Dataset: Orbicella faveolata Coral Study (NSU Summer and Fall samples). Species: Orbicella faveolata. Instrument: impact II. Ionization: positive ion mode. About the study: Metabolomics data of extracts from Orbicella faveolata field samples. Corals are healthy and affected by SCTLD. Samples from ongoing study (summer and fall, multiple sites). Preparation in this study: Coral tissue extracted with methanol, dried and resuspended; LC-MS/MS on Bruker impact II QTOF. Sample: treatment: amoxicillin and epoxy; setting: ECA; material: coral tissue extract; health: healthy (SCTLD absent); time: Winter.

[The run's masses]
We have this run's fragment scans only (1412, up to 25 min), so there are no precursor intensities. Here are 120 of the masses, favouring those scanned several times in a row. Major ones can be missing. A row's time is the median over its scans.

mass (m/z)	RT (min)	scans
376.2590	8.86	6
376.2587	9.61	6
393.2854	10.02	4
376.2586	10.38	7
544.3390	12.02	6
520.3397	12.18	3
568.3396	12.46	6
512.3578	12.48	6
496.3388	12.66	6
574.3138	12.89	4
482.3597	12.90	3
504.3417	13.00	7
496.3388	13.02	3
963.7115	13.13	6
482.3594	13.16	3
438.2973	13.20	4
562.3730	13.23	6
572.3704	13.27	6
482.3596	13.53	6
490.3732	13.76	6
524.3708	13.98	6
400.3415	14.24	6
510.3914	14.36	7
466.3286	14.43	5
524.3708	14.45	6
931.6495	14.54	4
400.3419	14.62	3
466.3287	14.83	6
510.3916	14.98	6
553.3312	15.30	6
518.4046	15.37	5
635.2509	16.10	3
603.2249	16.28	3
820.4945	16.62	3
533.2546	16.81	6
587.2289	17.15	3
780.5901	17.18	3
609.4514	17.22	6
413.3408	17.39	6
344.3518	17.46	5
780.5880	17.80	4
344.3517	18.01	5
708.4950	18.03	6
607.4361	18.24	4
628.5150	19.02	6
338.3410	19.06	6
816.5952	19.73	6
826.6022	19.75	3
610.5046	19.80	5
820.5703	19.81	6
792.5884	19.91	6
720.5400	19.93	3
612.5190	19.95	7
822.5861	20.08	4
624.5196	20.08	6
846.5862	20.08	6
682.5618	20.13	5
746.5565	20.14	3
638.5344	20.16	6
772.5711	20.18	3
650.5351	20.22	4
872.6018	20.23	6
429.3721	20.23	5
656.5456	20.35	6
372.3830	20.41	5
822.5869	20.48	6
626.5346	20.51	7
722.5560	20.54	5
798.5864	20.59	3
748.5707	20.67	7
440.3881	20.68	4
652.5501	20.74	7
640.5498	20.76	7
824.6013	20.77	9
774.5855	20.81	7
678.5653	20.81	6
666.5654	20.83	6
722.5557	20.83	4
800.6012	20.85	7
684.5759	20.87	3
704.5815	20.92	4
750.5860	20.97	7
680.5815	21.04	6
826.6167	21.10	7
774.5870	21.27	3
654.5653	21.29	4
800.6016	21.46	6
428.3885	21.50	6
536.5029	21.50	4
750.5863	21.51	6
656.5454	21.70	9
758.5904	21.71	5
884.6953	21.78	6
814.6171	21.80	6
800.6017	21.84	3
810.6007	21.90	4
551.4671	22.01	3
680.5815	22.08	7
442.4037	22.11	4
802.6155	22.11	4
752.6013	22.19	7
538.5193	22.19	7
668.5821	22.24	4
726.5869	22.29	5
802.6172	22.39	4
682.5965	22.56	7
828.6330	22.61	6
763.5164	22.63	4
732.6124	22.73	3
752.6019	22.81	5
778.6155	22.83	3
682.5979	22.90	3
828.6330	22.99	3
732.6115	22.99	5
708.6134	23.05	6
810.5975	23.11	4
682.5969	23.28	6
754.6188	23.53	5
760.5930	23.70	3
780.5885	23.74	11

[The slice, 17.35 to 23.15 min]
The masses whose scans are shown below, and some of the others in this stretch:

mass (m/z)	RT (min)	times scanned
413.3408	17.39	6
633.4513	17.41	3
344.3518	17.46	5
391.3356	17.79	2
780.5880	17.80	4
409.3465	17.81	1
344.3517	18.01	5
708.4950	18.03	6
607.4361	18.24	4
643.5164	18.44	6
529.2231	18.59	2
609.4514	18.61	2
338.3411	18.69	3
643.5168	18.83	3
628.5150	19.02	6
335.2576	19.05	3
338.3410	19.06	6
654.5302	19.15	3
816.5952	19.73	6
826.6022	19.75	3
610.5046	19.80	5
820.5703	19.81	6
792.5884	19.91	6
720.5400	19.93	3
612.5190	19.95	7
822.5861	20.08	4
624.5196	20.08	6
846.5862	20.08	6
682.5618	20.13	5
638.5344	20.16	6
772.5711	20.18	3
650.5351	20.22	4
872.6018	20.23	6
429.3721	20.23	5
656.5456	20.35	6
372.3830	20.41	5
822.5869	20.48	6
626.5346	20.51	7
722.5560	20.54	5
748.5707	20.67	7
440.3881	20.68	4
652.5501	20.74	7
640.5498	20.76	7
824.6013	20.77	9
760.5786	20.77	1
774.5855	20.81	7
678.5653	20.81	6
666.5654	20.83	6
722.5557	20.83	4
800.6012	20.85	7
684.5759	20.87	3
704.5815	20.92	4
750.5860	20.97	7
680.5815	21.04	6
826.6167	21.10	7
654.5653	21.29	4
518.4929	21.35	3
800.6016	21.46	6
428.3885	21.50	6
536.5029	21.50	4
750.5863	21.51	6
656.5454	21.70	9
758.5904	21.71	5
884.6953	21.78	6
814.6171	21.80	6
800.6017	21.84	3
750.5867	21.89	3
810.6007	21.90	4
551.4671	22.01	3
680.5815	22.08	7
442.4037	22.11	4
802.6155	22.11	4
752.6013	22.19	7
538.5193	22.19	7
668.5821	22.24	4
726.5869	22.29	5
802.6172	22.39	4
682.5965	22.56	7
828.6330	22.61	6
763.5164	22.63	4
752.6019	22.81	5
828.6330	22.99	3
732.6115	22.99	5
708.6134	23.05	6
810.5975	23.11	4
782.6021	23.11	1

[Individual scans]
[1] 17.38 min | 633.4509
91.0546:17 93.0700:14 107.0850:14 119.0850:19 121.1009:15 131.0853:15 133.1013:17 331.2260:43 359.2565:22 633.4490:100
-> Best ion formula, uncertain: C41H61O5+.
Peak assignments:
91.0546: C7H7+
93.0700: C7H9+
107.0850: C8H11+
119.0850: C9H11+
121.1009: C9H13+
131.0853: C10H11+
133.1013: C10H13+
331.2260: C21H31O3+
359.2565: C23H35O3+
633.4490: precursor

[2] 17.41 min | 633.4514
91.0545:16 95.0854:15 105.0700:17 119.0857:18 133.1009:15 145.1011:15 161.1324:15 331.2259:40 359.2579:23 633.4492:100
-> Best ion formula, uncertain: C41H61O5+.
Peak assignments:
91.0545: C7H7+
95.0854: C7H11+
105.0700: C8H9+
119.0857: C9H11+
133.1009: C10H13+
145.1011: C11H13+
161.1324: C12H17+
331.2259: C21H31O3+
359.2579: C23H35O3+
633.4492: precursor

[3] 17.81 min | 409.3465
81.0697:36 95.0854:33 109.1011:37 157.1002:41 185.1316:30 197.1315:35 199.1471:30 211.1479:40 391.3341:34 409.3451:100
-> Best ion formula, uncertain: C29H45O+. Estimated probability 0.81. Likely class: Steroids and steroid derivatives.
Peak assignments:
81.0697: C6H9+
95.0854: C7H11+
109.1011: C8H13+
157.1002: C12H13+
185.1316: C14H17+
197.1315: C15H17+
199.1471: C15H19+
211.1479: C16H19+ loss of C13H26O
391.3341: C29H43+ loss of H2O
409.3451: precursor

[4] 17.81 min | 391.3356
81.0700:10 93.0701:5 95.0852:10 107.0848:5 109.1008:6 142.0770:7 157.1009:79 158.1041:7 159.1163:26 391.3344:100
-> Best ion formula, uncertain: C29H43+. This ion alone may not settle the call. Estimated probability 0.79.
Peak assignments:
81.0700: C6H9+
93.0701: C7H9+
95.0852: C7H11+
107.0848: C8H11+
109.1008: C8H13+
157.1009: C12H13+
159.1163: C12H15+
391.3344: precursor

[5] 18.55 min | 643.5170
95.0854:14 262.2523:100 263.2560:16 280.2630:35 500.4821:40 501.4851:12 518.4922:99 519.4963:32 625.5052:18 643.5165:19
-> C36H72N2O5P+; most likely C36H71N2O5P as [M+H]+. No structure assigned. Estimated probability 0.70.
Possible structures for C36H71N2O5P [M+H]+ (probability):
56% CCCCCCCCCC=CCCC=CC(O)C(COP(=O)(O)CCN)NC(=O)CCCCCCCCCCCCCCC
44% none of these
Peak assignments:
95.0854: C7H11+
262.2523: C18H32N+
280.2630: C18H34NO+
500.4821: C34H62NO+
518.4922: C34H64NO2+ loss of C2H8NO3P
625.5052: C36H70N2O4P+ loss of H2O
643.5165: precursor

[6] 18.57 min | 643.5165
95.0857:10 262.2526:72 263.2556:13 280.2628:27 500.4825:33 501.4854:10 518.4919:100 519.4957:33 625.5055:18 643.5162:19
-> C36H72N2O5P+; most likely C36H71N2O5P as [M+H]+. No structure assigned. Estimated probability 0.70.
Possible structures for C36H71N2O5P [M+H]+ (probability):
56% CCCCCCCCCC=CCCC=CC(O)C(COP(=O)(O)CCN)NC(=O)CCCCCCCCCCCCCCC
44% none of these
Peak assignments:
95.0857: C7H11+
262.2526: C18H32N+
280.2628: C18H34NO+
500.4825: C34H62NO+
518.4919: C34H64NO2+ loss of C2H8NO3P
625.5055: C36H70N2O4P+ loss of H2O
643.5162: precursor

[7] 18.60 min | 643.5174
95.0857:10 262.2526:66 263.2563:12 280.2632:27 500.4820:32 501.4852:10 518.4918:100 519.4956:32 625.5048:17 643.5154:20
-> C36H72N2O5P+; most likely C36H71N2O5P as [M+H]+. No structure assigned. Estimated probability 0.70.
Possible structures for C36H71N2O5P [M+H]+ (probability):
56% CCCCCCCCCC=CCCC=CC(O)C(COP(=O)(O)CCN)NC(=O)CCCCCCCCCCCCCCC
44% none of these
Peak assignments:
95.0857: C7H11+
262.2526: C18H32N+
280.2632: C18H34NO+
500.4820: C34H62NO+
518.4918: C34H64NO2+ loss of C2H8NO3P
625.5048: C36H70N2O4P+ loss of H2O
643.5154: precursor

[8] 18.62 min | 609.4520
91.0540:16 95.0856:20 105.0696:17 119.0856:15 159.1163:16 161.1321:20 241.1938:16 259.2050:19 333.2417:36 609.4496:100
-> Best ion formula, uncertain: C39H61O5+.
Peak assignments:
91.0540: C7H7+
95.0856: C7H11+
105.0696: C8H9+
119.0856: C9H11+
159.1163: C12H15+
161.1321: C12H17+
241.1938: C18H25+
259.2050: C18H27O+
333.2417: C21H33O3+
609.4496: precursor

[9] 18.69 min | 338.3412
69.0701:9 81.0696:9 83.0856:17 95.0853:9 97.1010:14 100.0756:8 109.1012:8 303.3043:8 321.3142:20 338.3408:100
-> C22H44NO+; most likely C22H43NO as [M+H]+. No structure assigned. Estimated probability 0.96. Likely class: Fatty Acyls.
Peak assignments:
69.0701: C5H9+
81.0696: C6H9+
83.0856: C6H11+
95.0853: C7H11+
97.1010: C7H13+
100.0756: C5H10NO+
109.1012: C8H13+
303.3043: C22H39+ loss of H2O + NH3
321.3142: C22H41O+ loss of NH3
338.3408: precursor

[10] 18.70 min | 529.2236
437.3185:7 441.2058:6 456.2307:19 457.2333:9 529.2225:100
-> C33H29N4O3+; most likely C33H28N4O3 as [M+H]+. No structure assigned. This scan alone may not settle the call. Estimated probability 0.73.
Possible structures for C33H28N4O3 [M+H]+ (probability):
21% Cc1cc(C)c(-c2c3nc(cc4nc(cc5[nH]c(c6c7[nH]c2cc7C(=O)OC6=O)CC5(C)C)C=C4)C=C3)c(C)c1
79% none of these
Peak assignments:
441.2058: C30H25N4+ loss of C3H4O3
456.2307: C31H28N4+•
529.2225: precursor

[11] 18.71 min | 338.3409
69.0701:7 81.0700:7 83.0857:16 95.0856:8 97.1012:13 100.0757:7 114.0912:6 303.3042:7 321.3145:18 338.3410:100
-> C22H44NO+; most likely C22H43NO as [M+H]+. No structure assigned. Estimated probability 0.96. Likely class: Fatty Acyls.
Peak assignments:
69.0701: C5H9+
81.0700: C6H9+
83.0857: C6H11+
95.0856: C7H11+
97.1012: C7H13+
100.0757: C5H10NO+
114.0912: C6H12NO+
303.3042: C22H39+ loss of H2O + NH3
321.3145: C22H41O+ loss of NH3
338.3410: precursor

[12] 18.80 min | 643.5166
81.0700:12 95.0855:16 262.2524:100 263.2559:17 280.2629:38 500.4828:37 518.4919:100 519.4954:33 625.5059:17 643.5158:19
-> C36H72N2O5P+; most likely C36H71N2O5P as [M+H]+. No structure assigned. Estimated probability 0.70.
Possible structures for C36H71N2O5P [M+H]+ (probability):
56% CCCCCCCCCC=CCCC=CC(O)C(COP(=O)(O)CCN)NC(=O)CCCCCCCCCCCCCCC
44% none of these
Peak assignments:
81.0700: C6H9+
95.0855: C7H11+
262.2524: C18H32N+
280.2629: C18H34NO+
500.4828: C34H62NO+
518.4919: C34H64NO2+ loss of C2H8NO3P
625.5059: C36H70N2O4P+ loss of H2O
643.5158: precursor

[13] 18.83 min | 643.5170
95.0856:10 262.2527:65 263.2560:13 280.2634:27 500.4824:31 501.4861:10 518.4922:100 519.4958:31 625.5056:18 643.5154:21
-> C36H72N2O5P+; most likely C36H71N2O5P as [M+H]+. No structure assigned. Estimated probability 0.70.
Possible structures for C36H71N2O5P [M+H]+ (probability):
56% CCCCCCCCCC=CCCC=CC(O)C(COP(=O)(O)CCN)NC(=O)CCCCCCCCCCCCCCC
44% none of these
Peak assignments:
95.0856: C7H11+
262.2527: C18H32N+
280.2634: C18H34NO+
500.4824: C34H62NO+
518.4922: C34H64NO2+ loss of C2H8NO3P
625.5056: C36H70N2O4P+ loss of H2O
643.5154: precursor

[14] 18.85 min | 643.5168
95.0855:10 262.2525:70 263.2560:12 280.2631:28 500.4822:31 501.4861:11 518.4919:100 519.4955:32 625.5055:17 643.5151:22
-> C36H72N2O5P+; most likely C36H71N2O5P as [M+H]+. No structure assigned. Estimated probability 0.70.
Possible structures for C36H71N2O5P [M+H]+ (probability):
56% CCCCCCCCCC=CCCC=CC(O)C(COP(=O)(O)CCN)NC(=O)CCCCCCCCCCCCCCC
44% none of these
Peak assignments:
95.0855: C7H11+
262.2525: C18H32N+
280.2631: C18H34NO+
500.4822: C34H62NO+
518.4919: C34H64NO2+ loss of C2H8NO3P
625.5055: C36H70N2O4P+ loss of H2O
643.5151: precursor

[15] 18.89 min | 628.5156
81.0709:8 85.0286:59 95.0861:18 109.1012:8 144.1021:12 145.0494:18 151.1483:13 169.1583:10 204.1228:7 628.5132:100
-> Fragments with one fitting formula: 151.1483 C11H19+, 144.1021 C7H14NO2+, 109.1012 C8H13+, 95.0861 C7H11+, 85.0286 C4H5O2+.

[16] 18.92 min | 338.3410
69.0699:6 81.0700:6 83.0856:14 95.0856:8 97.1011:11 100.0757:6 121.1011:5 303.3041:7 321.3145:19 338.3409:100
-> C22H44NO+; most likely C22H43NO as [M+H]+. No structure assigned. Estimated probability 0.96. Likely class: Fatty Acyls.
Peak assignments:
69.0699: C5H9+
81.0700: C6H9+
83.0856: C6H11+
95.0856: C7H11+
97.1011: C7H13+
100.0757: C5H10NO+
121.1011: C9H13+
303.3041: C22H39+ loss of H2O + NH3
321.3145: C22H41O+ loss of NH3
338.3409: precursor

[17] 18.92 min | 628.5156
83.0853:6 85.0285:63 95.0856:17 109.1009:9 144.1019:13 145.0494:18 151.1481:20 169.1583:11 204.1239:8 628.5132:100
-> Ranked ion formulas (unconfirmed): C36H70NO7+, score 0.60. Assuming C36H70NO7+: assigned product ions: 204.1239 C9H18NO4+, 169.1583 C11H21O+, 151.1481 C11H19+, 145.0494 C6H9O4+, 144.1019 C7H14NO2+, 109.1009 C8H13+, 95.0856 C7H11+, 85.0285 C4H5O2+, 83.0853 C6H11+.

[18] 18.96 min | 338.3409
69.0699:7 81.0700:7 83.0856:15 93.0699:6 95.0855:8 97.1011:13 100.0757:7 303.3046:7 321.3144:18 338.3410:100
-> C22H44NO+; most likely C22H43NO as [M+H]+. No structure assigned. Estimated probability 0.96. Likely class: Fatty Acyls.
Peak assignments:
69.0699: C5H9+
81.0700: C6H9+
83.0856: C6H11+
93.0699: C7H9+
95.0855: C7H11+
97.1011: C7H13+
100.0757: C5H10NO+
303.3046: C22H39+ loss of H2O + NH3
321.3144: C22H41O+ loss of NH3
338.3410: precursor

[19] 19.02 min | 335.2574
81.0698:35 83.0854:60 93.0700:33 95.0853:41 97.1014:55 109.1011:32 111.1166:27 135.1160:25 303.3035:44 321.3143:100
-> Fragments with one fitting formula: 135.1160 C10H15+, 111.1166 C8H15+, 109.1011 C8H13+, 97.1014 C7H13+, 95.0853 C7H11+, 93.0700 C7H9+, 83.0854 C6H11+, 81.0698 C6H9+.

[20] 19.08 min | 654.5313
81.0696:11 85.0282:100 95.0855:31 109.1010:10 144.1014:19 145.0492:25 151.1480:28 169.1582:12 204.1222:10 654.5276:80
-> Ranked ion formulas (unconfirmed): C38H72NO7+, score 0.58. The first would be C38H71NO7 as [M+H]+. Assuming C38H72NO7+: assigned product ions: 204.1222 C9H18NO4+, 169.1582 C11H21O+, 151.1480 C11H19+, 145.0492 C6H9O4+, 144.1014 C7H14NO2+, 109.1010 C8H13+, 95.0855 C7H11+, 85.0282 C4H5O2+, 81.0696 C6H9+.

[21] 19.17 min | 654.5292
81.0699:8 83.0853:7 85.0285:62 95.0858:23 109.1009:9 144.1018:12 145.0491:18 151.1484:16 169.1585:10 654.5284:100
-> Formula C38H71NO7 ([M+H]+), rings plus double bonds: 4. No structure assigned.
Peak assignments:
81.0699: C6H9+
83.0853: C6H11+
85.0285: C4H5O2+
95.0858: C7H11+
109.1009: C8H13+
144.1018: C7H14NO2+
145.0491: C6H9O4+
151.1484: C11H19+
169.1585: C11H21O+
654.5284: precursor

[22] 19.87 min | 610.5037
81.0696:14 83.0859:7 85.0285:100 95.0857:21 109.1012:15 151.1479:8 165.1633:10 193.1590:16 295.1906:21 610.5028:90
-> The ion is best explained as C36H68NO6+.
Peak assignments:
81.0696: C6H9+
83.0859: C6H11+
85.0285: C4H5O2+
95.0857: C7H11+
109.1012: C8H13+
151.1479: C11H19+
165.1633: C12H21+
193.1590: C13H21O+
295.1906: C17H27O4+
610.5028: precursor

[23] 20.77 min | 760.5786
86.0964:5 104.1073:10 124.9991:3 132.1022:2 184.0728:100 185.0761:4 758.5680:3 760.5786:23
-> C42H83NO8P+; most likely C42H82NO8P as [M+H]+. No structure assigned. Estimated probability 0.96. Likely class: Glycerophospholipids.
Peak assignments:
86.0964: C5H12N+
104.1073: C5H14NO+
760.5786: precursor

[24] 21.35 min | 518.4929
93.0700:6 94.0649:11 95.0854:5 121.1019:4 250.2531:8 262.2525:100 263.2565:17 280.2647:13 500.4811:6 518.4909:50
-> The ion is C34H64NO2+. Estimated probability 1.00. Likely class: Sphingolipids.
Peak assignments:
93.0700: C7H9+
94.0649: C6H8N+
95.0854: C7H11+
121.1019: C9H13+
250.2531: C17H32N+
262.2525: C18H32N+
280.2647: C18H34NO+
500.4811: C34H62NO+ loss of H2O
518.4909: precursor

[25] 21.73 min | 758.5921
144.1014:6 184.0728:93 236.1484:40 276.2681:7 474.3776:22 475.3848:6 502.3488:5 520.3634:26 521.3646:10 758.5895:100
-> [M+H]+ of DGTS 36:5, C46H79NO7 (rule-based lipid annotation). Sum composition; the individual chains are not resolved.
Peak assignments:
144.1014: C7H14NO2+
236.1484: C10H22NO5+
276.2681: C19H34N+
474.3776: C26H52NO6+
520.3634: C30H50NO6+
758.5895: precursor

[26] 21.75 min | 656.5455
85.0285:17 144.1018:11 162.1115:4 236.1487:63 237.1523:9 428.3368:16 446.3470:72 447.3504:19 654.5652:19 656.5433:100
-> DGTS or DGTA betaine lipid; DGTS 28:0; C38H73NO7; [M+H]+. Only the total of carbons and double bonds is known.
Peak assignments:
85.0285: C4H5O2+
144.1018: C7H14NO2+
162.1115: C7H16NO3+
236.1487: C10H22NO5+
428.3368: C24H46NO5+
446.3470: C24H48NO6+
656.5433: precursor

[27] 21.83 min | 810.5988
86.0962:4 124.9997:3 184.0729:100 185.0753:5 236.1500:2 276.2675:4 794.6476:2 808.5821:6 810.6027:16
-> Fragments are those of a phosphatidylcholine. Mass fits PC 38:4, C46H84NO8P, as [M+H]+. Only the total of carbons and double bonds is known.
Peak assignments:
86.0962: C5H12N+
276.2675: C19H34N+
810.6027: precursor

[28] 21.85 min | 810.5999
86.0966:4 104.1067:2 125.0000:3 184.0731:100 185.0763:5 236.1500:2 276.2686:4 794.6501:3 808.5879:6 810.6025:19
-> Level 3: PC 38:4 | C46H84NO8P | [M+H]+. Sum composition; the individual chains are not resolved.
Peak assignments:
276.2686: C19H34N+
810.6025: precursor

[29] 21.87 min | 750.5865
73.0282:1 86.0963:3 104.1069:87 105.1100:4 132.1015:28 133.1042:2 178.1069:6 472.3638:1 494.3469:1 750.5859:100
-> The ion is C44H80NO8+. Estimated probability 0.99. Likely class: Glycerolipids.
Peak assignments:
104.1069: C5H14NO+
132.1015: C6H14NO2+
178.1069: C7H16NO4+
750.5859: precursor

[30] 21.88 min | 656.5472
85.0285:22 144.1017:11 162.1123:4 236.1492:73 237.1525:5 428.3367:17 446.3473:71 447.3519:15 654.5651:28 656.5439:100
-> [M+H]+ of DGTS 28:0, C38H73NO7 (rule-based lipid annotation).
Peak assignments:
85.0285: C4H5O2+
144.1017: C7H14NO2+
162.1123: C7H16NO3+
236.1492: C10H22NO5+
428.3367: C24H46NO5+
446.3473: C24H48NO6+
656.5439: precursor

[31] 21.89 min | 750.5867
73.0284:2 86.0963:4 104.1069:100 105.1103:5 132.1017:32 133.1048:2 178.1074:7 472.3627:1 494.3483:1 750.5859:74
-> The ion is C44H80NO8+. Estimated probability 0.99. Likely class: Glycerolipids.
Peak assignments:
104.1069: C5H14NO+
132.1017: C6H14NO2+
178.1074: C7H16NO4+
750.5859: precursor

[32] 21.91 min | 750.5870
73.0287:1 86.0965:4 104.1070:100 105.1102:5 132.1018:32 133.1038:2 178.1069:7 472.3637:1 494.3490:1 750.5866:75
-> The ion is C44H80NO8+. Estimated probability 0.99. Likely class: Glycerolipids.
Peak assignments:
86.0965: C5H12N+
104.1070: C5H14NO+
132.1018: C6H14NO2+
178.1069: C7H16NO4+
750.5866: precursor

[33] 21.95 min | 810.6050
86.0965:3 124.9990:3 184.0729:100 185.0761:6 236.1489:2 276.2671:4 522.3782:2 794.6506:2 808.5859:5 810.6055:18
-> C46H85NO8P+; most likely C46H84NO8P as [M+H]+. No structure assigned. Estimated probability 0.96.

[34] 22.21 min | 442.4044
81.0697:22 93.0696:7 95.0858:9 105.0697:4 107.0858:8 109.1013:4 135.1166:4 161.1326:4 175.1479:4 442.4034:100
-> Best ion formula, uncertain: C30H52NO+. Estimated probability 0.88.
Peak assignments:
81.0697: C6H9+
93.0696: C7H9+
95.0858: C7H11+
105.0697: C8H9+
107.0858: C8H11+
109.1013: C8H13+
135.1166: C10H15+
161.1326: C12H17+
175.1479: C13H19+
442.4034: precursor

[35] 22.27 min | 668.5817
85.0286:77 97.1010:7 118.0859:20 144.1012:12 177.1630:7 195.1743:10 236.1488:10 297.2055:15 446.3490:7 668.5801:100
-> Precursor ion composition C40H78NO6+; no structure assigned.
Peak assignments:
85.0286: C4H5O2+
97.1010: C7H13+
177.1630: C13H21+
195.1743: C13H23O+
236.1488: C10H22NO5+
297.2055: C17H29O4+
446.3490: C24H48NO6+
668.5801: precursor

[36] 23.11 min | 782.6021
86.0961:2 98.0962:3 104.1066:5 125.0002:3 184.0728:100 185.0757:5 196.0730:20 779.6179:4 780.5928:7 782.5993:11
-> Best ion formula, uncertain: C45H85NO7P+. Estimated probability 0.85.
Peak assignments:
104.1066: C5H14NO+
196.0730: C6H15NO4P+

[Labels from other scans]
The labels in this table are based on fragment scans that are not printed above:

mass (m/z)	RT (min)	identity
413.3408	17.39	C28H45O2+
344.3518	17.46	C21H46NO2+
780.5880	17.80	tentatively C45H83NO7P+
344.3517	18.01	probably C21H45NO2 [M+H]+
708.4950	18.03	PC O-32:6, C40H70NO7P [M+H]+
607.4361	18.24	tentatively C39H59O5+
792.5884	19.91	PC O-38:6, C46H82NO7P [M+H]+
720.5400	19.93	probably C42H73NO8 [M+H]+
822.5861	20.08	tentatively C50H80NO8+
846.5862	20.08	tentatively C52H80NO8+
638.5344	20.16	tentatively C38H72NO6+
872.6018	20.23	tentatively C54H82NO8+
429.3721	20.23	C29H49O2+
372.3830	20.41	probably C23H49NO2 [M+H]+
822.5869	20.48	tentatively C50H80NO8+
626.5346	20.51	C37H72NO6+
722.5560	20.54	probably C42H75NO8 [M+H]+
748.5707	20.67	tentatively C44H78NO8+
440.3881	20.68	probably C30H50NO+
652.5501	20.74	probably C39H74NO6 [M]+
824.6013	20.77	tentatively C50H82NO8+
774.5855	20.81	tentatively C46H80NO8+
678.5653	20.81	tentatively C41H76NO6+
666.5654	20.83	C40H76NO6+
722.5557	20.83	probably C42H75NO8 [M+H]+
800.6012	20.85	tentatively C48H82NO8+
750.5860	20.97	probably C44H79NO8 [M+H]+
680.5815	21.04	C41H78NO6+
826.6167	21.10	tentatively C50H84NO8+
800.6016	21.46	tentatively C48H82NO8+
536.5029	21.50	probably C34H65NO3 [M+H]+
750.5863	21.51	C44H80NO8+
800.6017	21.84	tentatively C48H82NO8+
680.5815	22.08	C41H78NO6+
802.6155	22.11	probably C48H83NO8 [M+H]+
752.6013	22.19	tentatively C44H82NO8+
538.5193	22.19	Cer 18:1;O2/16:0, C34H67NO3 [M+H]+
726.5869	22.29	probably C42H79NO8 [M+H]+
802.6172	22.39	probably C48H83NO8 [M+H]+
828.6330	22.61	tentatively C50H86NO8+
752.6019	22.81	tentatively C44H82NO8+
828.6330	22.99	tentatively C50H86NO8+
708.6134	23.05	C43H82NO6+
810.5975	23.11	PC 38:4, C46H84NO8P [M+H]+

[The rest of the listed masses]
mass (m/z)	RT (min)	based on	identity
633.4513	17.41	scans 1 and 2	tentatively C41H61O5+
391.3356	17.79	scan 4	tentatively C29H43+
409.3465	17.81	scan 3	tentatively C29H45O+
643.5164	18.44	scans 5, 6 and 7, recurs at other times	probably C36H71N2O5P [M+H]+ (perhaps background, or a peak's tail)
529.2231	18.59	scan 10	probably C33H28N4O3 [M+H]+
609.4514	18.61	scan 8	tentatively C39H61O5+
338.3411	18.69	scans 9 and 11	probably C22H43NO [M+H]+
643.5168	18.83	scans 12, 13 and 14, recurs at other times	probably C36H71N2O5P [M+H]+ (perhaps background, or a peak's tail)
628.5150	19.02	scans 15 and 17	unlabelled
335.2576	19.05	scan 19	unlabelled
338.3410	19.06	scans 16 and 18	probably C22H43NO [M+H]+
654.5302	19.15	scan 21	probably C38H71NO7 [M+H]+
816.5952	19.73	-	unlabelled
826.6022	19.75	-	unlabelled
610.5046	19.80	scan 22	C36H68NO6+
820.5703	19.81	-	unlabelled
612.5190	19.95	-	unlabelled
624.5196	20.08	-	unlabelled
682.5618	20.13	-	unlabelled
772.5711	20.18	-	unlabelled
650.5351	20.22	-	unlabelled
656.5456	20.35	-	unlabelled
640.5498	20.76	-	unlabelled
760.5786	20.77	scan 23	probably C42H82NO8P [M+H]+
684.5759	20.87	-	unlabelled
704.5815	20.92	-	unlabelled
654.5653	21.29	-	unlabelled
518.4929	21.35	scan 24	C34H64NO2+
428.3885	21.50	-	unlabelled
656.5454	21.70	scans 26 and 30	DGTS 28:0, C38H73NO7 [M+H]+
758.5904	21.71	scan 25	DGTS 36:5, C46H79NO7 [M+H]+
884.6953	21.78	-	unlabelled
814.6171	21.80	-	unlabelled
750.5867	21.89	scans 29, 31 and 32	C44H80NO8+
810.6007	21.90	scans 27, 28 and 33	PC 38:4, C46H84NO8P [M+H]+
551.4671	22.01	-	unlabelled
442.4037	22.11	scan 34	tentatively C30H52NO+
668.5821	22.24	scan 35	C40H78NO6+
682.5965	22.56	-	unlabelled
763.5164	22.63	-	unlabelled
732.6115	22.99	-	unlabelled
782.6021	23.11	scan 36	tentatively C45H85NO7P+